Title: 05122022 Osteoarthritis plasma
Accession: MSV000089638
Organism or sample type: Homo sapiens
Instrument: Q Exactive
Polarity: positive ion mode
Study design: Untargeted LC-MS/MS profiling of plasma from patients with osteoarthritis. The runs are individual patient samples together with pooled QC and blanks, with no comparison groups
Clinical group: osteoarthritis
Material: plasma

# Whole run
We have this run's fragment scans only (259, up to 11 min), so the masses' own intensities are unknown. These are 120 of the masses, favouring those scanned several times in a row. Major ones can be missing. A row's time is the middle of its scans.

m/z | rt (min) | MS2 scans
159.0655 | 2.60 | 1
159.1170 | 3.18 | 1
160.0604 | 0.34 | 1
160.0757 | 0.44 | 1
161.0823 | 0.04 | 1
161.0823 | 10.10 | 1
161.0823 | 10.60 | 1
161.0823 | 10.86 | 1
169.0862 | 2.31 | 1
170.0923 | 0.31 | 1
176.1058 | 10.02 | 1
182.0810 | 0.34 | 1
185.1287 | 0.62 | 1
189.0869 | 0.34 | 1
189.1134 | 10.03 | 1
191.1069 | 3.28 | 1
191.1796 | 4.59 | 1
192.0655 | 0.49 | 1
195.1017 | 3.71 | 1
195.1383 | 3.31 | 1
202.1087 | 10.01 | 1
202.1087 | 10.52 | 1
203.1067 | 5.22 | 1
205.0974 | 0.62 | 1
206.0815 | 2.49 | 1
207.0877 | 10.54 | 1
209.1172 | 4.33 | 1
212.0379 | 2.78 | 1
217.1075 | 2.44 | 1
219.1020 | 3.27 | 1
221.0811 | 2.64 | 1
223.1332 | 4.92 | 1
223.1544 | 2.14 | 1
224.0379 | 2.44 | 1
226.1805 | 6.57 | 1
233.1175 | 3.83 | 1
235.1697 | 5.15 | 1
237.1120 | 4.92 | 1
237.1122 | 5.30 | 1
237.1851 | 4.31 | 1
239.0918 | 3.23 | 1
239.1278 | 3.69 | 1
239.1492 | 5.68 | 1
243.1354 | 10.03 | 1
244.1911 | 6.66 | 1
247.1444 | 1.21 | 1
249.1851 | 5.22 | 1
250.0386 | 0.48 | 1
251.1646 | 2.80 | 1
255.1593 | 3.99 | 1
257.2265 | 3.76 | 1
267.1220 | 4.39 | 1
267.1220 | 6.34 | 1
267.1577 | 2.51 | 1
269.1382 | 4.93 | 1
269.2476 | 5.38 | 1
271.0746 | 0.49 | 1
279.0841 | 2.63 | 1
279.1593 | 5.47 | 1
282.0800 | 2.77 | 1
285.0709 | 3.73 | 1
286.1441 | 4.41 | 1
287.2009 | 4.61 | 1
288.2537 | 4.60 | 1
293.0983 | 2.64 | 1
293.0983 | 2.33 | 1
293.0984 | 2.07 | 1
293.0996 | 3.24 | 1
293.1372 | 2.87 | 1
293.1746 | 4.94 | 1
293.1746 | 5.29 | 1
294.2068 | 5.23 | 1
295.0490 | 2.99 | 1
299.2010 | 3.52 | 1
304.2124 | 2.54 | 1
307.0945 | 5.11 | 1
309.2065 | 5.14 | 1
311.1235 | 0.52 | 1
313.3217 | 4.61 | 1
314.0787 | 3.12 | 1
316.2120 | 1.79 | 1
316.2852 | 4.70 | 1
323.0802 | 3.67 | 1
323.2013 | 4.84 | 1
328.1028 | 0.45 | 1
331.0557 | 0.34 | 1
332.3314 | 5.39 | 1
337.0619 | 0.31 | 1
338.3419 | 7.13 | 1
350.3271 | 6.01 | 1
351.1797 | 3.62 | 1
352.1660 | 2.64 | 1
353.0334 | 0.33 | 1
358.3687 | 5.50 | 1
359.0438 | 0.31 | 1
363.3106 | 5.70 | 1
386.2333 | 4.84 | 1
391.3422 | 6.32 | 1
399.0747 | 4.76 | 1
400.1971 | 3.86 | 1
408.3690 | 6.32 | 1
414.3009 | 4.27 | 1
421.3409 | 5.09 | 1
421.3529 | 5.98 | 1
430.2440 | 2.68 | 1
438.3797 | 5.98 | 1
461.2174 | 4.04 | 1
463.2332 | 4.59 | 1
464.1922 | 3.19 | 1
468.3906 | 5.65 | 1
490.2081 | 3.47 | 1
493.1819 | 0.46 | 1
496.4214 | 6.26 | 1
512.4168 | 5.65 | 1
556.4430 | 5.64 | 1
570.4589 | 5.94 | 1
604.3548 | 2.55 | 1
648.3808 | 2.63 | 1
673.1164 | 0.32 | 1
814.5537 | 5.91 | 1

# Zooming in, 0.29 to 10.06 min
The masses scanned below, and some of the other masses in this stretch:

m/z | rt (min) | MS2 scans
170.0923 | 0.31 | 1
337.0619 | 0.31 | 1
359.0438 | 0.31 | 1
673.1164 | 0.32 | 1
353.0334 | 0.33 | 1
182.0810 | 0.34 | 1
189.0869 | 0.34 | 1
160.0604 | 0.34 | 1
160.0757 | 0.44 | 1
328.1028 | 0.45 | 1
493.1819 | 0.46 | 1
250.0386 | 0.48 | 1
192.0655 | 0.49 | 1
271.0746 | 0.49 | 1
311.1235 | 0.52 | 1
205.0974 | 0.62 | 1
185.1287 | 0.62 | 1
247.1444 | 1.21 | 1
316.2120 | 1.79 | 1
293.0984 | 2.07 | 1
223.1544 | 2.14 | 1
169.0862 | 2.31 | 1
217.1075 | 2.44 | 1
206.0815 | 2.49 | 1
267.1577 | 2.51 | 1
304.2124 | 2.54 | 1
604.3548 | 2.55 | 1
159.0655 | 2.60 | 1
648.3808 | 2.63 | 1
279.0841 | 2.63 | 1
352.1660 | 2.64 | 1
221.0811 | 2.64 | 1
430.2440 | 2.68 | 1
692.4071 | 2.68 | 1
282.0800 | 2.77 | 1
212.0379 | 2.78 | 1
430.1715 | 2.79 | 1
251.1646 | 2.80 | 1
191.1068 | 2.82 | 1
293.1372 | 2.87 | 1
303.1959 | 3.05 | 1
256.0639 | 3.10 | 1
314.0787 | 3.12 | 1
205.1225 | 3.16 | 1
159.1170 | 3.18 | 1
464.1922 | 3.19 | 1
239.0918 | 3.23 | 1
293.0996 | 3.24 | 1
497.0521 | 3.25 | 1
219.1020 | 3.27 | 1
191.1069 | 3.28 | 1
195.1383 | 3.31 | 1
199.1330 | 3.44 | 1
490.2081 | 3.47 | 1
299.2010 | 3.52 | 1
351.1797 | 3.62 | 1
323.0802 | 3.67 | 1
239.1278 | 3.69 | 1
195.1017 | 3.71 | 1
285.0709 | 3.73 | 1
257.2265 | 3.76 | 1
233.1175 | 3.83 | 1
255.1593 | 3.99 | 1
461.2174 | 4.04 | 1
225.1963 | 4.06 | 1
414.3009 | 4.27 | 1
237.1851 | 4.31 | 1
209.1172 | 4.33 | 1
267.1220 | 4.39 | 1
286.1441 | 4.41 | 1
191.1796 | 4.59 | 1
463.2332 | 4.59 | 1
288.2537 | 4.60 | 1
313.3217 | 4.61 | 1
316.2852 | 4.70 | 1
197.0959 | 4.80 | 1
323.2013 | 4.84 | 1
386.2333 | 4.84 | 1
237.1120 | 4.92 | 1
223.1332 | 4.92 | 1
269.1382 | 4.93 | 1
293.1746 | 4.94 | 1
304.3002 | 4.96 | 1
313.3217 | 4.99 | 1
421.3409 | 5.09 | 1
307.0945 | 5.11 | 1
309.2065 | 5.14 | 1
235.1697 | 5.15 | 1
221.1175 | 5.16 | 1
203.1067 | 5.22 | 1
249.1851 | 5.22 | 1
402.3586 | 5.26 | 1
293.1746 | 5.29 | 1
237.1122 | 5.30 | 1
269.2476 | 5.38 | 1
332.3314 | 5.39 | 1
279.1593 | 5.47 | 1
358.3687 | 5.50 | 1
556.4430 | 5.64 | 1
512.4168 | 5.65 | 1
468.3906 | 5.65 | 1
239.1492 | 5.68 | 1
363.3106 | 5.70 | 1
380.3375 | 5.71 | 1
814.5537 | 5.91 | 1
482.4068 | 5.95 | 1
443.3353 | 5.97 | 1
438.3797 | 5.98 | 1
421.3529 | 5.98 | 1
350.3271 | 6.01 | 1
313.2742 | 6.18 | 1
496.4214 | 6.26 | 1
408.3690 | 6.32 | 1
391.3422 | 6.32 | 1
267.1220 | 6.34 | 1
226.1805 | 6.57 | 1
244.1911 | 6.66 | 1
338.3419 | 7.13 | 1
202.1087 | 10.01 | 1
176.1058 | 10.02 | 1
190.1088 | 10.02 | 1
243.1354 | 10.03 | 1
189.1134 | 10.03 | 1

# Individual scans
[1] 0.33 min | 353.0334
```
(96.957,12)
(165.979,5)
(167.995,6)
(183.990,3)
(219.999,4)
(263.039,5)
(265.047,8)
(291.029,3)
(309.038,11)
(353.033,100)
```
Likely metal adduct ion. Estimated probability 0.55.

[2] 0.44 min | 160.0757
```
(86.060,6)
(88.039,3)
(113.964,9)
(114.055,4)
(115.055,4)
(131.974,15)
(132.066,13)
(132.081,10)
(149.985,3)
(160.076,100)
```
Tentative composition C10H10NO+.

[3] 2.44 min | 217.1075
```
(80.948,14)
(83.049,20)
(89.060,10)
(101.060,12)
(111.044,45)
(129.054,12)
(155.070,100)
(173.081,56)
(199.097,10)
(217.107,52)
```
Likely formula C10H16O5 ([M+H]+, ion C10H17O5+). Estimated probability 0.79.
Fragment ions:
  83.049: C5H7O+
  89.060: C4H9O2+
  101.060: C5H9O2+
  111.044: C6H7O2+
  129.054: C6H9O3+
  155.070: C8H11O3+
  173.081: C8H13O4+
  199.097: C10H15O4+
  217.107: C10H17O5+ (precursor)

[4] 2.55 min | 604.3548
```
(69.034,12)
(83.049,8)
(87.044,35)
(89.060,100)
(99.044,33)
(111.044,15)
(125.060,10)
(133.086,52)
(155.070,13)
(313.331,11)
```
Likely formula C26H50O14 ([M+NH4]+, ion C26H54NO14+). Estimated probability 0.94.
Fragment ions:
  69.034: C4H5O+
  83.049: C5H7O+
  87.044: C4H7O2+
  89.060: C4H9O2+
  99.044: C5H7O2+
  111.044: C6H7O2+
  125.060: C7H9O2+
  133.086: C6H13O3+
  155.070: C8H11O3+

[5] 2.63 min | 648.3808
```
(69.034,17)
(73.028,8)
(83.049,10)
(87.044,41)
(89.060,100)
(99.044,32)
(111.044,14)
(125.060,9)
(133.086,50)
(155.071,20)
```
Likely formula C28H54O15 ([M+NH4]+, ion C28H58NO15+). Estimated probability 0.93.
Fragment ions:
  69.034: C4H5O+
  73.028: C3H5O2+
  83.049: C5H7O+
  87.044: C4H7O2+
  89.060: C4H9O2+
  99.044: C5H7O2+
  111.044: C6H7O2+
  125.060: C7H9O2+
  133.086: C6H13O3+
  155.071: C8H11O3+
Structure candidates for C28H54O15 [M+NH4]+, most likely first:
  OCCOCCOCCOCCOCCOCCOC1COC2C(OCCOCCOCCOCCOCCO)COC12 (in silico) 0.14
  other 0.86

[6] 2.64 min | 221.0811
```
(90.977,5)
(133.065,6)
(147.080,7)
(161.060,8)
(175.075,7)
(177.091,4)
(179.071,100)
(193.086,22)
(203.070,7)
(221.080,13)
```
The ion is C12H13O4+. Estimated probability 1.00.
Fragment ions:
  133.065: C9H9O+
  147.080: C10H11O+
  161.060: C10H9O2+
  175.075: C11H11O2+
  177.091: C11H13O2+
  179.071: C10H11O3+
  193.086: C11H13O3+
  203.070: C12H11O3+
  221.080: C12H13O4+ (precursor)

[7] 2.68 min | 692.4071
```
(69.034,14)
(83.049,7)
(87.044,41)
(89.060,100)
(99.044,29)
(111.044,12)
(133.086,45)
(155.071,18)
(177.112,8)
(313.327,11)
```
Likely formula C30H58O16 ([M+NH4]+, ion C30H62NO16+). Estimated probability 0.94.
Fragment ions:
  69.034: C4H5O+
  83.049: C5H7O+
  87.044: C4H7O2+
  89.060: C4H9O2+
  99.044: C5H7O2+
  111.044: C6H7O2+
  133.086: C6H13O3+
  155.071: C8H11O3+
  177.112: C8H17O4+
Structure candidates for C30H58O16 [M+NH4]+, most likely first:
  OCCOCCOCCOCCOCCOCCOC1COC2C(OCCOCCOCCOCCOCCOCCO)COC12 (in silico) 0.13
  O=C(O)CCCCC(=O)OCCOCCOCCOCCOCCOCCOCCOCCOCCOCCOCCOCCO 0.05
  O=C(CCCCC(=O)OCCOCCOCCOCCOCCOCCO)OCCOCCOCCOCCOCCOCCO (in silico) 0.03
  other 0.79

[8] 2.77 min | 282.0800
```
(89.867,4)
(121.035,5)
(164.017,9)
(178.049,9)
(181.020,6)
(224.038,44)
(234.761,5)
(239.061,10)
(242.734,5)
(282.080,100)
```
Ranked ion formulas (unconfirmed): C13H16NO4S+, score 0.81. Top candidate: [M+H]+ of C13H15NO4S. Assuming C13H16NO4S+: fragments: 224.038 C10H10NO3S+, 178.049 C9H8NO3+, 164.017 C8H6NOS+. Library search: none.

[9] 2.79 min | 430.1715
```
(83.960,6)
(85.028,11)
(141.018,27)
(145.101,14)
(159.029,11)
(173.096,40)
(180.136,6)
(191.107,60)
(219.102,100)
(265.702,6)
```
The ion is C19H28NO10+. Estimated probability 1.00.
Fragment ions:
  85.028: C4H5O2+
  141.018: C6H5O4+
  145.101: C11H13+
  159.029: C6H7O5+
  173.096: C12H13O+
  191.107: C12H15O2+
  219.102: C13H15O3+

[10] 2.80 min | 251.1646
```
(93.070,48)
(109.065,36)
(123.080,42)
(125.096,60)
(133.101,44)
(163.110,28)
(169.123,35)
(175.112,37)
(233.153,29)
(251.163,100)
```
The ion is C15H23O3+. Estimated probability 1.00.
Fragment ions:
  93.070: C7H9+
  109.065: C7H9O+
  123.080: C8H11O+
  125.096: C8H13O+
  133.101: C10H13+
  169.123: C10H17O2+
  175.112: C12H15O+
  233.153: C15H21O2+
  251.163: C15H23O3+ (precursor)

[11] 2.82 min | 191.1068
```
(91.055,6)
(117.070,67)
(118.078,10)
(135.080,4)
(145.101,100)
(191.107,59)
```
The ion is C12H15O2+. Estimated probability 1.00.
Fragment ions:
  91.055: C7H7+
  117.070: C9H9+
  118.078: C9H10+•
  145.101: C11H13+
  191.107: C12H15O2+ (precursor)

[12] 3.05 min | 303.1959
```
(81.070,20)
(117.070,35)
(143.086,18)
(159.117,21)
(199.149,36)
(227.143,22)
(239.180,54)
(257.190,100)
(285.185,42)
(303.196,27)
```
The ion is C19H27O3+. Estimated probability 1.00.
Fragment ions:
  81.070: C6H9+
  117.070: C9H9+
  143.086: C11H11+
  159.117: C12H15+
  199.149: C15H19+
  227.143: C16H19O+
  239.180: C18H23+
  257.190: C18H25O+
  285.185: C19H25O2+
  303.196: C19H27O3+ (precursor)

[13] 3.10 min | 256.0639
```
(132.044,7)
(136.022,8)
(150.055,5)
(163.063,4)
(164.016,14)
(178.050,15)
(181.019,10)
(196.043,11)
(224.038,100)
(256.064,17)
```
Likely formula C11H13NO4S ([M+H]+, ion C11H14NO4S+). Estimated probability 0.95.
Fragment ions:
  132.044: C8H6NO+
  136.022: C7H6NS+
  150.055: C8H8NO2+
  164.016: C8H6NOS+
  178.050: C9H8NO3+
  196.043: C9H10NO2S+
  224.038: C10H10NO3S+
  256.064: C11H14NO4S+ (precursor)

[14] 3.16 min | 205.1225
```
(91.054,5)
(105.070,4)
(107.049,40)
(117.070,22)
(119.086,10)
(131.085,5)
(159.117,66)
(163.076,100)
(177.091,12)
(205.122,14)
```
The ion is C13H17O2+. Estimated probability 1.00. Likely class: Phenylpropanoic acids.
Fragment ions:
  91.054: C7H7+
  105.070: C8H9+
  107.049: C7H7O+
  117.070: C9H9+
  119.086: C9H11+
  131.085: C10H11+
  159.117: C12H15+
  163.076: C10H11O2+
  177.091: C11H13O2+
  205.122: C13H17O2+ (precursor)

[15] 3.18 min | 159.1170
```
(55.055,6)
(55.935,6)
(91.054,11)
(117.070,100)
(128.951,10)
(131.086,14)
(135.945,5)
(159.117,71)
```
The ion is C12H15+. May be an in-source fragment. Estimated probability 0.99.
Fragment ions:
  55.055: C4H7+
  91.054: C7H7+
  117.070: C9H9+
  131.086: C10H11+
  159.117: C12H15+ (precursor)

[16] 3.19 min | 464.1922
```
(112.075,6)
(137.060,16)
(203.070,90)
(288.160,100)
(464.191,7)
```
Likely formula C23H29NO9 ([M+H]+, ion C23H30NO9+). Estimated probability 0.99. Likely class: Organooxygen compounds.
Fragment ions:
  112.075: C6H10NO+
  137.060: C8H9O2+
  203.070: C12H11O3+
  288.160: C17H22NO3+
  464.191: C23H30NO9+ (precursor)
Structure candidates for C23H29NO9 [M+H]+, most likely first:
  COc1cc(C=CC=CC(=O)N2CCCCC2)ccc1OC1OC(C(=O)O)C(O)C(O)C1O (in silico) 0.21
  COc1ccc(C=CC=CC(=O)N2CCCCC2)cc1OC1OC(C(=O)O)C(O)C(O)C1O (in silico) 0.03
  other 0.76

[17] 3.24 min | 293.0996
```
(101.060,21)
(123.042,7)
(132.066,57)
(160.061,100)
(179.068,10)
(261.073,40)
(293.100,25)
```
The ion is C10H17N2O8+. Estimated probability 1.00. Likely class: Carboxylic acids and derivatives.
Fragment ions:
  101.060: C5H9O2+
  132.066: C5H10NO3+
  160.061: C6H10NO4+
  261.073: C9H13N2O7+
  293.100: C10H17N2O8+ (precursor)

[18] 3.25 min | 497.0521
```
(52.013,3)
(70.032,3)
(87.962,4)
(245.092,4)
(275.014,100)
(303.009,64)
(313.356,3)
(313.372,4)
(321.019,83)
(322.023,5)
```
[M+H]+ of C21H18Cl2N2O8; probably O=C1Nc2ccc(Cl)cc2C(c2ccccc2Cl)=NC1OC1OC(C(=O)O)C(O)C(O)C1O or a near isomer. Estimated probability 0.77.
Fragment ions:
  245.092: C13H13N2O3+
  275.014: C14H9Cl2N2+
  303.009: C15H9Cl2N2O+
  321.019: C15H11Cl2N2O2+

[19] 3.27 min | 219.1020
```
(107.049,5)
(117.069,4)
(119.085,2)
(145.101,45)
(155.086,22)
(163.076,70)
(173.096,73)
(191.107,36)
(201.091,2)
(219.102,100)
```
The ion is C13H15O3+. Estimated probability 1.00. Likely class: Phenylpropanoic acids.
Fragment ions:
  107.049: C7H7O+
  117.069: C9H9+
  145.101: C11H13+
  155.086: C12H11+
  163.076: C10H11O2+
  173.096: C12H13O+
  191.107: C12H15O2+
  219.102: C13H15O3+ (precursor)

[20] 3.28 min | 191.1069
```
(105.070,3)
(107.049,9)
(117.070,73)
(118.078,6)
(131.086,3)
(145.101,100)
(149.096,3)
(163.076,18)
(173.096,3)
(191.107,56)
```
The ion is C12H15O2+. May be an in-source fragment. Estimated probability 1.00.
Fragment ions:
  107.049: C7H7O+
  117.070: C9H9+
  145.101: C11H13+
  163.076: C10H11O2+
  191.107: C12H15O2+ (precursor)

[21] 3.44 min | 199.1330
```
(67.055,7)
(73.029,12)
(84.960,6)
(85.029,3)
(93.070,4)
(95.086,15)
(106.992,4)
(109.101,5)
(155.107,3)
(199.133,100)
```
The ion is C11H19O3+. Estimated probability 0.99.
Fragment ions:
  67.055: C5H7+
  73.029: C3H5O2+
  85.029: C4H5O2+
  93.070: C7H9+
  95.086: C7H11+
  109.101: C8H13+
  155.107: C9H15O2+
  199.133: C11H19O3+ (precursor)

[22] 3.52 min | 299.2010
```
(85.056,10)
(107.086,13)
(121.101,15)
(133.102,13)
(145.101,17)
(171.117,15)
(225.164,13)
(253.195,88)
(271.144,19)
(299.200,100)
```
The ion is C20H27O2+. Estimated probability 0.99.
Fragment ions:
  107.086: C8H11+
  121.101: C9H13+
  133.102: C10H13+
  145.101: C11H13+
  171.117: C13H15+
  225.164: C17H21+
  253.195: C19H25+
  299.200: C20H27O2+ (precursor)

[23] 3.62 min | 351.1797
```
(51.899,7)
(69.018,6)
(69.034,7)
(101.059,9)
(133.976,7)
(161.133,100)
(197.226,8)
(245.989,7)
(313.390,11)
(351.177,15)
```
By mass alone: 161.133 C12H17+, 101.059 C5H9O2+, 69.034 C4H5O+. Ranked ion formulas (unconfirmed): C19H27O6+, score 0.13. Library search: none.

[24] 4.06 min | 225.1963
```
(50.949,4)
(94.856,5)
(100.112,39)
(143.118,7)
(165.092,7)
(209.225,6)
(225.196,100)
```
Tentatively Dicyclohexylurea, O=C(NC1CCCCC1)NC1CCCCC1 (C13H24N2O, [M+H]+). Estimated probability 0.62.
Fragment ions:
  100.112: C6H14N+
  143.118: C7H15N2O+
  225.196: C13H25N2O+ (precursor)
Structure candidates for C13H24N2O [M+H]+, most likely first:
  Dicyclohexylurea, O=C(NC1CCCCC1)NC1CCCCC1 0.62
  other 0.38

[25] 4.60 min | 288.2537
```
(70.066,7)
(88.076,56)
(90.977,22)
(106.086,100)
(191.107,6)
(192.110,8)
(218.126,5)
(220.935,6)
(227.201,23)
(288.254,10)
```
[M+H]+ of C16H33NO3; probably Lauryl diethanolamide, CCCCCCCCCCCC(=O)N(CCO)CCO or a near isomer. Estimated probability 0.88. Likely class: Fatty Acyls. This scan alone may not settle the call.
Fragment ions:
  70.066: C4H8N+
  88.076: C4H10NO+
  106.086: C4H12NO2+
  227.201: C14H27O2+
  288.254: C16H34NO3+ (precursor)

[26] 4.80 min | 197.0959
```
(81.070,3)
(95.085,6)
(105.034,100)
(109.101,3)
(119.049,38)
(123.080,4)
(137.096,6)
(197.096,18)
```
Likely formula C14H12O ([M+H]+, ion C14H13O+). Estimated probability 0.81.
Fragment ions:
  105.034: C7H5O+
  119.049: C8H7O+
  197.096: C14H13O+ (precursor)

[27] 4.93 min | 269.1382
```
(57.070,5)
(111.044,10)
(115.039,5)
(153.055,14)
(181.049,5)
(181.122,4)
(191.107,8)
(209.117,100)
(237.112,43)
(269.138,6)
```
The ion is C14H21O5+. Estimated probability 1.00.
Fragment ions:
  57.070: C4H9+
  111.044: C6H7O2+
  115.039: C5H7O3+
  153.055: C8H9O3+
  181.049: C9H9O4+
  181.122: C11H17O2+
  191.107: C12H15O2+
  209.117: C12H17O3+
  237.112: C13H17O4+
  269.138: C14H21O5+ (precursor)

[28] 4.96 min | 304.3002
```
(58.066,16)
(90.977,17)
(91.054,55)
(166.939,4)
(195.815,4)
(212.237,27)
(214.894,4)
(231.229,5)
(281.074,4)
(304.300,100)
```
[M]+ of C21H38N; a weak lead is Benzododecinium, CCCCCCCCCCCC[N+](C)(C)Cc1ccccc1 or something close to it. The call may need more than this one scan. Estimated probability 0.60.
Fragment ions:
  58.066: C3H8N+
  91.054: C7H7+
  212.237: C14H30N+
  304.300: C21H38N+ (precursor)

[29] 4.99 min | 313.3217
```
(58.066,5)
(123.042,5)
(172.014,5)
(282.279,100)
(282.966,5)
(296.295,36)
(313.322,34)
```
Likely formula C19H40N2O ([M+H]+, ion C19H41N2O+). Estimated probability 0.98.
Fragment ions:
  58.066: C3H8N+
  282.279: C18H36NO+
  296.295: C19H38NO+
  313.322: C19H41N2O+ (precursor)

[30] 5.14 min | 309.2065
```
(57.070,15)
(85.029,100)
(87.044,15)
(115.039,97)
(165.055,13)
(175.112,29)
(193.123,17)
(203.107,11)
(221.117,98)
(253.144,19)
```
Likely formula C18H28O4 ([M+H]+, ion C18H29O4+). Estimated probability 0.84.
Fragment ions:
  57.070: C4H9+
  85.029: C4H5O2+
  87.044: C4H7O2+
  115.039: C5H7O3+
  165.055: C9H9O3+
  175.112: C12H15O+
  193.123: C12H17O2+
  221.117: C13H17O3+
  253.144: C14H21O4+

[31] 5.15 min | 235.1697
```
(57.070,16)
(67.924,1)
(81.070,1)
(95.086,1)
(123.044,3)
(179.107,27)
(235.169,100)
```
The ion is C15H23O2+. Estimated probability 1.00.
Fragment ions:
  57.070: C4H9+
  81.070: C6H9+
  95.086: C7H11+
  123.044: C7H7O2+
  179.107: C11H15O2+
  235.169: C15H23O2+ (precursor)

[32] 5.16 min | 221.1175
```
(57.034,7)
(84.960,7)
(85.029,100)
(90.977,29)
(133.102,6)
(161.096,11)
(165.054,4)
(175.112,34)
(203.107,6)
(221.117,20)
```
The ion is C13H17O3+. Estimated probability 1.00.
Fragment ions:
  57.034: C3H5O+
  85.029: C4H5O2+
  133.102: C10H13+
  161.096: C11H13O+
  165.054: C9H9O3+
  175.112: C12H15O+
  203.107: C13H15O2+
  221.117: C13H17O3+ (precursor)

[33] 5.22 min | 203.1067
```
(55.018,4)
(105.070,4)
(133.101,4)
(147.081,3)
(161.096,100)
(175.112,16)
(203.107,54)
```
The ion is C13H15O2+. Estimated probability 1.00.
Fragment ions:
  55.018: C3H3O+
  133.101: C10H13+
  161.096: C11H13O+
  175.112: C12H15O+
  203.107: C13H15O2+ (precursor)

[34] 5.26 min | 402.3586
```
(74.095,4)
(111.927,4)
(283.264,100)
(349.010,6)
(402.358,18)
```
Tentative composition C23H48NO4+. Estimated probability 0.90.
Fragment ions:
  283.264: C18H35O2+
  402.358: C23H48NO4+ (precursor)

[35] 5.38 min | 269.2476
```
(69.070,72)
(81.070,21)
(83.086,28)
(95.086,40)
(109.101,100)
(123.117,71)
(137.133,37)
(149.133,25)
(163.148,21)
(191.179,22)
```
Likely formula C17H32O2 ([M+H]+, ion C17H33O2+). Estimated probability 0.86.
Fragment ions:
  69.070: C5H9+
  81.070: C6H9+
  83.086: C6H11+
  95.086: C7H11+
  109.101: C8H13+
  123.117: C9H15+
  137.133: C10H17+
  191.179: C14H23+
Structure candidates for C17H32O2 [M+H]+, most likely first:
  CC(O)CC1C(C)(O)CCC2C(C)(C)CCCC21C 0.16
  other 0.84

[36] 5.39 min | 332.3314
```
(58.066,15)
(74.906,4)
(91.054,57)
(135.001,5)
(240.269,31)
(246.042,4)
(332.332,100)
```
The ion is C23H42N+. Estimated probability 1.00. Likely class: Benzene and substituted derivatives.
Fragment ions:
  58.066: C3H8N+
  91.054: C7H7+
  240.269: C16H34N+
  332.332: C23H42N+ (precursor)

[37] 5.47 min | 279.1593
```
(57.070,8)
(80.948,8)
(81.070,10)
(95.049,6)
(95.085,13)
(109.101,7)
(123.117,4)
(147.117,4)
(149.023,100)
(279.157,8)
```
Tentative: Dibutyl phthalate (C16H22O4, [M+H]+), CCCCOC(=O)c1ccccc1C(=O)OCCCC, or a close isomer. The isomer O=C1CCC2(CC1)OOC1(O2)C2CC3CC(C2)CC1C3 fits about as well. (Benzenoids > Benzene and substituted derivatives).
Fragment ions:
  57.070: C4H9+
  81.070: C6H9+
  95.085: C7H11+
  109.101: C8H13+
  123.117: C9H15+
  149.023: C8H5O3+
  279.157: C16H23O4+ (precursor)

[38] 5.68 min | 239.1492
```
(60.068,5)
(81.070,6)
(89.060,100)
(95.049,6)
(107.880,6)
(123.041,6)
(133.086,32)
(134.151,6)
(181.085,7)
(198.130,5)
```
The ion is C10H23O6+. Estimated probability 0.99. Likely class: Organooxygen compounds. May be an in-source fragment.
Fragment ions:
  81.070: C6H9+
  89.060: C4H9O2+
  95.049: C6H7O+
  133.086: C6H13O3+

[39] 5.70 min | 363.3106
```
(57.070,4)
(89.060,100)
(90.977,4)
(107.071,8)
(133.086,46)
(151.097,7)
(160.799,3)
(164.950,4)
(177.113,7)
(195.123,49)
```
Likely formula C20H42O5 ([M+H]+, ion C20H43O5+). Estimated probability 0.98. Likely class: Organooxygen compounds.
Fragment ions:
  57.070: C4H9+
  107.071: C4H11O3+
  151.097: C6H15O4+
  195.123: C8H19O5+

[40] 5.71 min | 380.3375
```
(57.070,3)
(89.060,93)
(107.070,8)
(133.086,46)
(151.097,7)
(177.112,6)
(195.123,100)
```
Appears at about the same time as scan 39, and together they fit one molecule, C20H42O5, as [M+H]+ there and [M+NH4]+ here. [M+NH4]+ of C20H42O5; a weak lead is 3,6,9,12-Tetraoxatetracosan-1-ol, CCCCCCCCCCCCOCCOCCOCCOCCO or something close to it. Estimated probability 0.69. Likely class: Organooxygen compounds.
Fragment ions:
  107.070: C4H11O3+
  151.097: C6H15O4+
  195.123: C8H19O5+

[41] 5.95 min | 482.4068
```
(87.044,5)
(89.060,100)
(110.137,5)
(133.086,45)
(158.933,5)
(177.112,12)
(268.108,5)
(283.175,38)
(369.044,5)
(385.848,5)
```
Likely formula C25H52O7 ([M+NH4]+, ion C25H56NO7+). Estimated probability 0.91. Likely class: Organooxygen compounds.
Fragment ions:
  87.044: C4H7O2+
  283.175: C12H27O7+
Structure candidates for C25H52O7 [M+NH4]+, most likely first:
  CCCCCCCCCCCCCOCCOCCOCCOCCOCCOCCO 0.28
  CCCCCCCCCCCC(C)OCCOCCOCCOCCOCCOCCO (in silico) 0.06
  other 0.66

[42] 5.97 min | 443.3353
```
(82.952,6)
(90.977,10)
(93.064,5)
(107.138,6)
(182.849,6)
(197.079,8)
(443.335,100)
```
The ion is C23H48NaO6+. Another ion of the same compound would help confirm this.

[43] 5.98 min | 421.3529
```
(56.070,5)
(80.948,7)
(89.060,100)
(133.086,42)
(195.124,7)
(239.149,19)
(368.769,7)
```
Likely formula C23H48O6 ([M+H]+, ion C23H49O6+). Estimated probability 0.98. Likely class: Organooxygen compounds.
Fragment ions:
  195.124: C8H19O5+
  239.149: C10H23O6+
Structure candidates for C23H48O6 [M+H]+, most likely first:
  2-[2-[2-[2-(2-tridecoxyethoxy)ethoxy]ethoxy]ethoxy]ethanol, CCCCCCCCCCCCCOCCOCCOCCOCCOCCO 0.16
  CCCCCCCCCCCC(C)OCCOCCOCCOCCOCCO (in silico) 0.08
  other 0.76

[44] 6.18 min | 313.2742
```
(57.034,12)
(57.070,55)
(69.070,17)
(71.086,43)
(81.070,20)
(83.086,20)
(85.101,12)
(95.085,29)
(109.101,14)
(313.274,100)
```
The ion is C19H37O3+. Estimated probability 1.00. Likely class: Glycerolipids.
Fragment ions:
  57.034: C3H5O+
  57.070: C4H9+
  69.070: C5H9+
  71.086: C5H11+
  81.070: C6H9+
  83.086: C6H11+
  85.101: C6H13+
  95.085: C7H11+
  109.101: C8H13+
  313.274: C19H37O3+ (precursor)

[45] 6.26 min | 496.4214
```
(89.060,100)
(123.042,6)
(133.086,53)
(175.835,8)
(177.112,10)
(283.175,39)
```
Likely formula C26H54O7 ([M+NH4]+, ion C26H58NO7+). Estimated probability 0.91. Likely class: Organooxygen compounds.
Fragment ions:
  283.175: C12H27O7+

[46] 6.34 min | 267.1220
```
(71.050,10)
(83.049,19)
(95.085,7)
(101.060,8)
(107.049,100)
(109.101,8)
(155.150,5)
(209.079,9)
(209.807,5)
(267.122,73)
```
The ion is C14H19O5+. Estimated probability 0.99.
Fragment ions:
  71.050: C4H7O+
  83.049: C5H7O+
  95.085: C7H11+
  101.060: C5H9O2+
  107.049: C7H7O+
  109.101: C8H13+
  267.122: C14H19O5+ (precursor)

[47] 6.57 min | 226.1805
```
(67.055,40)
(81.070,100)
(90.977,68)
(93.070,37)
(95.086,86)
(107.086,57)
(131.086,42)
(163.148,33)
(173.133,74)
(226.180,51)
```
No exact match. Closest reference: Brassylic acid, O=C(O)CCCCCCCCCCCC(=O)O ([M+H-H2O]+ 227.1642), shifted by -0.9840 (+HN -O). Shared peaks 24, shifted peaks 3. That gives C13H24NO2+. The link is tentative.
Fragment ions:
  81.070: C6H9+
  93.070: C7H9+
  95.086: C7H11+
  107.086: C8H11+
  131.086: C10H11+
  163.148: C12H19+
  173.133: C13H17+
  226.180: C13H24NO2+ (precursor)

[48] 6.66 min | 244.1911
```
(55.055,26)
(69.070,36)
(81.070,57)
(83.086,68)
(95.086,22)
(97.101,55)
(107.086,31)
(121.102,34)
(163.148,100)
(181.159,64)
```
The ion is C13H26NO3+. Estimated probability 1.00. Likely class: Fatty Acyls.
Fragment ions:
  55.055: C4H7+
  69.070: C5H9+
  81.070: C6H9+
  83.086: C6H11+
  95.086: C7H11+
  97.101: C7H13+
  107.086: C8H11+
  121.102: C9H13+
  163.148: C12H19+
  181.159: C12H21O+

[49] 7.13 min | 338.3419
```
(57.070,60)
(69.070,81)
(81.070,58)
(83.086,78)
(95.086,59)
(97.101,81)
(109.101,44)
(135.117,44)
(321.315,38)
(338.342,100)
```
Likely formula C22H43NO ([M+H]+, ion C22H44NO+). Estimated probability 0.94. Likely class: Fatty Acyls.
Fragment ions:
  57.070: C4H9+
  69.070: C5H9+
  81.070: C6H9+
  83.086: C6H11+
  95.086: C7H11+
  97.101: C7H13+
  109.101: C8H13+
  135.117: C10H15+
  321.315: C22H41O+
  338.342: C22H44NO+ (precursor)

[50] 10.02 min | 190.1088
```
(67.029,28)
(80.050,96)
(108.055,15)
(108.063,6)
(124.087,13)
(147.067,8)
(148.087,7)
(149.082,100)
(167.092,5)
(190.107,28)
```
The ion is C9H12N5+. Estimated probability 0.98.
Fragment ions:
  67.029: C3H3N2+
  80.050: C5H6N+
  108.055: C5H6N3+
  124.087: C6H10N3+
  147.067: C7H7N4+
  148.087: C8H10N3+
  149.082: C7H9N4+
  190.107: C9H12N5+ (precursor)

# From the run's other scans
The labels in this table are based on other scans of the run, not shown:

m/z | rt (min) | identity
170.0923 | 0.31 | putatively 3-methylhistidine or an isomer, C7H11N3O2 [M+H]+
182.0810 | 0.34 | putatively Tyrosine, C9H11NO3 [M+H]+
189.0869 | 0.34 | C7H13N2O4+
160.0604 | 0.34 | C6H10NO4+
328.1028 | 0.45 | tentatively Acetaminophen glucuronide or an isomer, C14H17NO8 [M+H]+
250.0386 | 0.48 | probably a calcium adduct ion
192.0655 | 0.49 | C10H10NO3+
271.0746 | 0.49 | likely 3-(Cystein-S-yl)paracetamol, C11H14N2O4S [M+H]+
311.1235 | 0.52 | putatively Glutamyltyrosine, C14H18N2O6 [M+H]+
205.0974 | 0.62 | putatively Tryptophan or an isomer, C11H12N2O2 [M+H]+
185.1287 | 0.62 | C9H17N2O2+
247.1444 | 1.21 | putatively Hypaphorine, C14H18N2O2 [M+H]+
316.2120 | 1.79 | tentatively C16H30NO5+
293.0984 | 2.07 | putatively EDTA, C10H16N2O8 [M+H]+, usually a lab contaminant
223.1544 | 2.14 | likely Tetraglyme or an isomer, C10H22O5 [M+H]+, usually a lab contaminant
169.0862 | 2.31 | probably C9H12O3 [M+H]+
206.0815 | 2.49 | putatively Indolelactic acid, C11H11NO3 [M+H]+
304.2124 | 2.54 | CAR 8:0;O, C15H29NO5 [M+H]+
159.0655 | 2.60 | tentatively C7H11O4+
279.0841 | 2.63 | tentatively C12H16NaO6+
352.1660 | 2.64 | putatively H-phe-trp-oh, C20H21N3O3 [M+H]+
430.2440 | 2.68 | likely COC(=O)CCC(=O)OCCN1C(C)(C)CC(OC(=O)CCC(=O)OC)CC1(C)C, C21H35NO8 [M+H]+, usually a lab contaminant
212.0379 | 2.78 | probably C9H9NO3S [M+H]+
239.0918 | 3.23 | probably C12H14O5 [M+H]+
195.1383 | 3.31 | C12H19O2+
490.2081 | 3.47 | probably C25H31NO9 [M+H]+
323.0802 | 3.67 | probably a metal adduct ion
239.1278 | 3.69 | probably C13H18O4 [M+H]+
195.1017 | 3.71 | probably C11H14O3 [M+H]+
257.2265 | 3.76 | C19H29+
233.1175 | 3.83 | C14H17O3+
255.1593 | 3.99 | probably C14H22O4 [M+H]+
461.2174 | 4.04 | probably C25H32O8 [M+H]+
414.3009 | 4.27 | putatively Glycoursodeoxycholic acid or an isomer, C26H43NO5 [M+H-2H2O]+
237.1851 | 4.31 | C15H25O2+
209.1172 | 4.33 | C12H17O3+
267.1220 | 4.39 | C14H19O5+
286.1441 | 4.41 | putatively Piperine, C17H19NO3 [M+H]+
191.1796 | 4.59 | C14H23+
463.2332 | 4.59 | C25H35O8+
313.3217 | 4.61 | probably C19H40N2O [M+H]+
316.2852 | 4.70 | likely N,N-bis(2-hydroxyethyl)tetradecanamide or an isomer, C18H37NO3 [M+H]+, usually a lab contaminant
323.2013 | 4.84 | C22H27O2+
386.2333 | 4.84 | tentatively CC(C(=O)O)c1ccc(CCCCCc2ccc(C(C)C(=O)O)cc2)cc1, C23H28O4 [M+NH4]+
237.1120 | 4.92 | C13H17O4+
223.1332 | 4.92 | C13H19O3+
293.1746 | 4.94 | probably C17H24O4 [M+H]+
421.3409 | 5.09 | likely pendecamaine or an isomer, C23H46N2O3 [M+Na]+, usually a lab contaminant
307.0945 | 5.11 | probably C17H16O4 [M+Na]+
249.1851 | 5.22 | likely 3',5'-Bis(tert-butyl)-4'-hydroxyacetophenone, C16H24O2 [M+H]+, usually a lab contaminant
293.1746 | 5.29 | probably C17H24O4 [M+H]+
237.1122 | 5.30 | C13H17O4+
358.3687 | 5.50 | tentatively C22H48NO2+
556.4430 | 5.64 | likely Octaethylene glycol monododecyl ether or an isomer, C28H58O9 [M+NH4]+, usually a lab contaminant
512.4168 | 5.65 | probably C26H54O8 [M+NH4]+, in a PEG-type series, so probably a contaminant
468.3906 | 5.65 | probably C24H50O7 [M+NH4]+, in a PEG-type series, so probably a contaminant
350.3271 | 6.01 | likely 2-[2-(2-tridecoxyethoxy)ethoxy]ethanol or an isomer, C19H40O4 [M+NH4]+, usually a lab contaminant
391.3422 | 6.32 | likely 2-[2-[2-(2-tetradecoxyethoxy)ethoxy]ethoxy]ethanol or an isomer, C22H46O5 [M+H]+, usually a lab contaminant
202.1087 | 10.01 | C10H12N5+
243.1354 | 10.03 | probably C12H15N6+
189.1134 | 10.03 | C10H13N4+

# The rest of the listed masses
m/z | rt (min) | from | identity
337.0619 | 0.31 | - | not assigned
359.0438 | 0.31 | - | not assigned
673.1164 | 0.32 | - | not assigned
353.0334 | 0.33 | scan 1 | probably a metal adduct ion
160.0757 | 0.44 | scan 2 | tentatively C10H10NO+
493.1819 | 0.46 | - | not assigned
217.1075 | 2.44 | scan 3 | probably C10H16O5 [M+H]+
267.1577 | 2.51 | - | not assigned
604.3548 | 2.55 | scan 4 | probably C26H50O14 [M+NH4]+
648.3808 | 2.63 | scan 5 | probably C28H54O15 [M+NH4]+
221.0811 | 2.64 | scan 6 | C12H13O4+
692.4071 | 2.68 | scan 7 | probably C30H58O16 [M+NH4]+
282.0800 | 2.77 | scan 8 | not assigned
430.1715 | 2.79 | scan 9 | C19H28NO10+
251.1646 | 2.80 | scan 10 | C15H23O3+
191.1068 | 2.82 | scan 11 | C12H15O2+
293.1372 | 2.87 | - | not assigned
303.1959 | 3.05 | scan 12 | C19H27O3+
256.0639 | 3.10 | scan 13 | probably C11H13NO4S [M+H]+
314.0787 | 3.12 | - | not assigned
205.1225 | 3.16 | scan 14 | C13H17O2+
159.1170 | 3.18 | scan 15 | C12H15+
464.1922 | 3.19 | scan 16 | probably C23H29NO9 [M+H]+
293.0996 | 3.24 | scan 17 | C10H17N2O8+
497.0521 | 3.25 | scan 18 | likely O=C1Nc2ccc(Cl)cc2C(c2ccccc2Cl)=NC1OC1OC(C(=O)O)C(O)C(O)C1O or an isomer, C21H18Cl2N2O8 [M+H]+
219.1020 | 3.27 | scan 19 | C13H15O3+
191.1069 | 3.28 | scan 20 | C12H15O2+
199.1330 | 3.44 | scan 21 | C11H19O3+
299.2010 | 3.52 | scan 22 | C20H27O2+
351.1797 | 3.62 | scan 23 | not assigned
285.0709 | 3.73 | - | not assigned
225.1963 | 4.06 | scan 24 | tentatively Dicyclohexylurea, C13H24N2O [M+H]+, usually a lab contaminant
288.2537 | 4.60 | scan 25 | likely Lauryl diethanolamide or an isomer, C16H33NO3 [M+H]+, usually a lab contaminant
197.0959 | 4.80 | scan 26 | probably C14H12O [M+H]+
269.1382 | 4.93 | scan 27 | C14H21O5+
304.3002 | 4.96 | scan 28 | tentatively Benzododecinium or an isomer, C21H38N [M]+, usually a lab contaminant
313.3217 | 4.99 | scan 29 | probably C19H40N2O [M+H]+
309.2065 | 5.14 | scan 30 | probably C18H28O4 [M+H]+
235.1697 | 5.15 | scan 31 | C15H23O2+
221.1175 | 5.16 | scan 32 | C13H17O3+
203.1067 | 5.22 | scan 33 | C13H15O2+
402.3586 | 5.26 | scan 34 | tentatively C23H48NO4+
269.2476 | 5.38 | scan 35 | probably C17H32O2 [M+H]+
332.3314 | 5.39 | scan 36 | C23H42N+
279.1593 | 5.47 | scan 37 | tentatively Dibutyl phthalate or an isomer, C16H22O4 [M+H]+, usually a lab contaminant
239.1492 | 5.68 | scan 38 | C10H23O6+
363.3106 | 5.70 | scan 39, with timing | probably [M+H]+ of the molecule that gives 380.3375 (tentatively 3,6,9,12-Tetraoxatetracosan-1-ol or an isomer), usually a lab contaminant
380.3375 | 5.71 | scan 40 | tentatively 3,6,9,12-Tetraoxatetracosan-1-ol or an isomer, C20H42O5 [M+NH4]+, usually a lab contaminant
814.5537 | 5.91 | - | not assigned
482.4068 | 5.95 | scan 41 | probably C25H52O7 [M+NH4]+, in a PEG-type series, so probably a contaminant
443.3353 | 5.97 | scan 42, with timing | probably [M+Na]+ of the molecule that gives 421.3529 (C23H48O6)
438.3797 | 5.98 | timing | probably [M+NH4]+ of the molecule that gives 421.3529 (C23H48O6)
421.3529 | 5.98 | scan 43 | probably C23H48O6 [M+H]+
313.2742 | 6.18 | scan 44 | C19H37O3+
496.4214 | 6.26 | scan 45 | probably C26H54O7 [M+NH4]+
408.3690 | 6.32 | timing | probably [M+NH4]+ of the molecule that gives 391.3422 (C22H46O5), usually a lab contaminant
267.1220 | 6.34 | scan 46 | C14H19O5+
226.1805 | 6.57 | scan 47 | C13H24NO2+
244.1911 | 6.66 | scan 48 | C13H26NO3+
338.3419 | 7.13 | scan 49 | probably C22H43NO [M+H]+
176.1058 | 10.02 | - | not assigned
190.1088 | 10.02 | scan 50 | C9H12N5+

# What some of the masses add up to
- At 5.71 min, 2 masses probably come from one molecule, tentatively 3,6,9,12-Tetraoxatetracosan-1-ol or an isomer (C20H42O5), usually a lab contaminant: 380.3375 [M+NH4]+ and 363.3106 [M+H]+.
- At 5.98 min, 3 masses probably come from one molecule, C23H48O6: 421.3529 [M+H]+, 443.3353 [M+Na]+ and 438.3797 [M+NH4]+.
- At 6.32 min, 2 masses probably come from one molecule, likely 2-[2-[2-(2-tetradecoxyethoxy)ethoxy]ethoxy]ethanol or an isomer (C22H46O5), usually a lab contaminant: 391.3422 [M+H]+ and 408.3690 [M+NH4]+.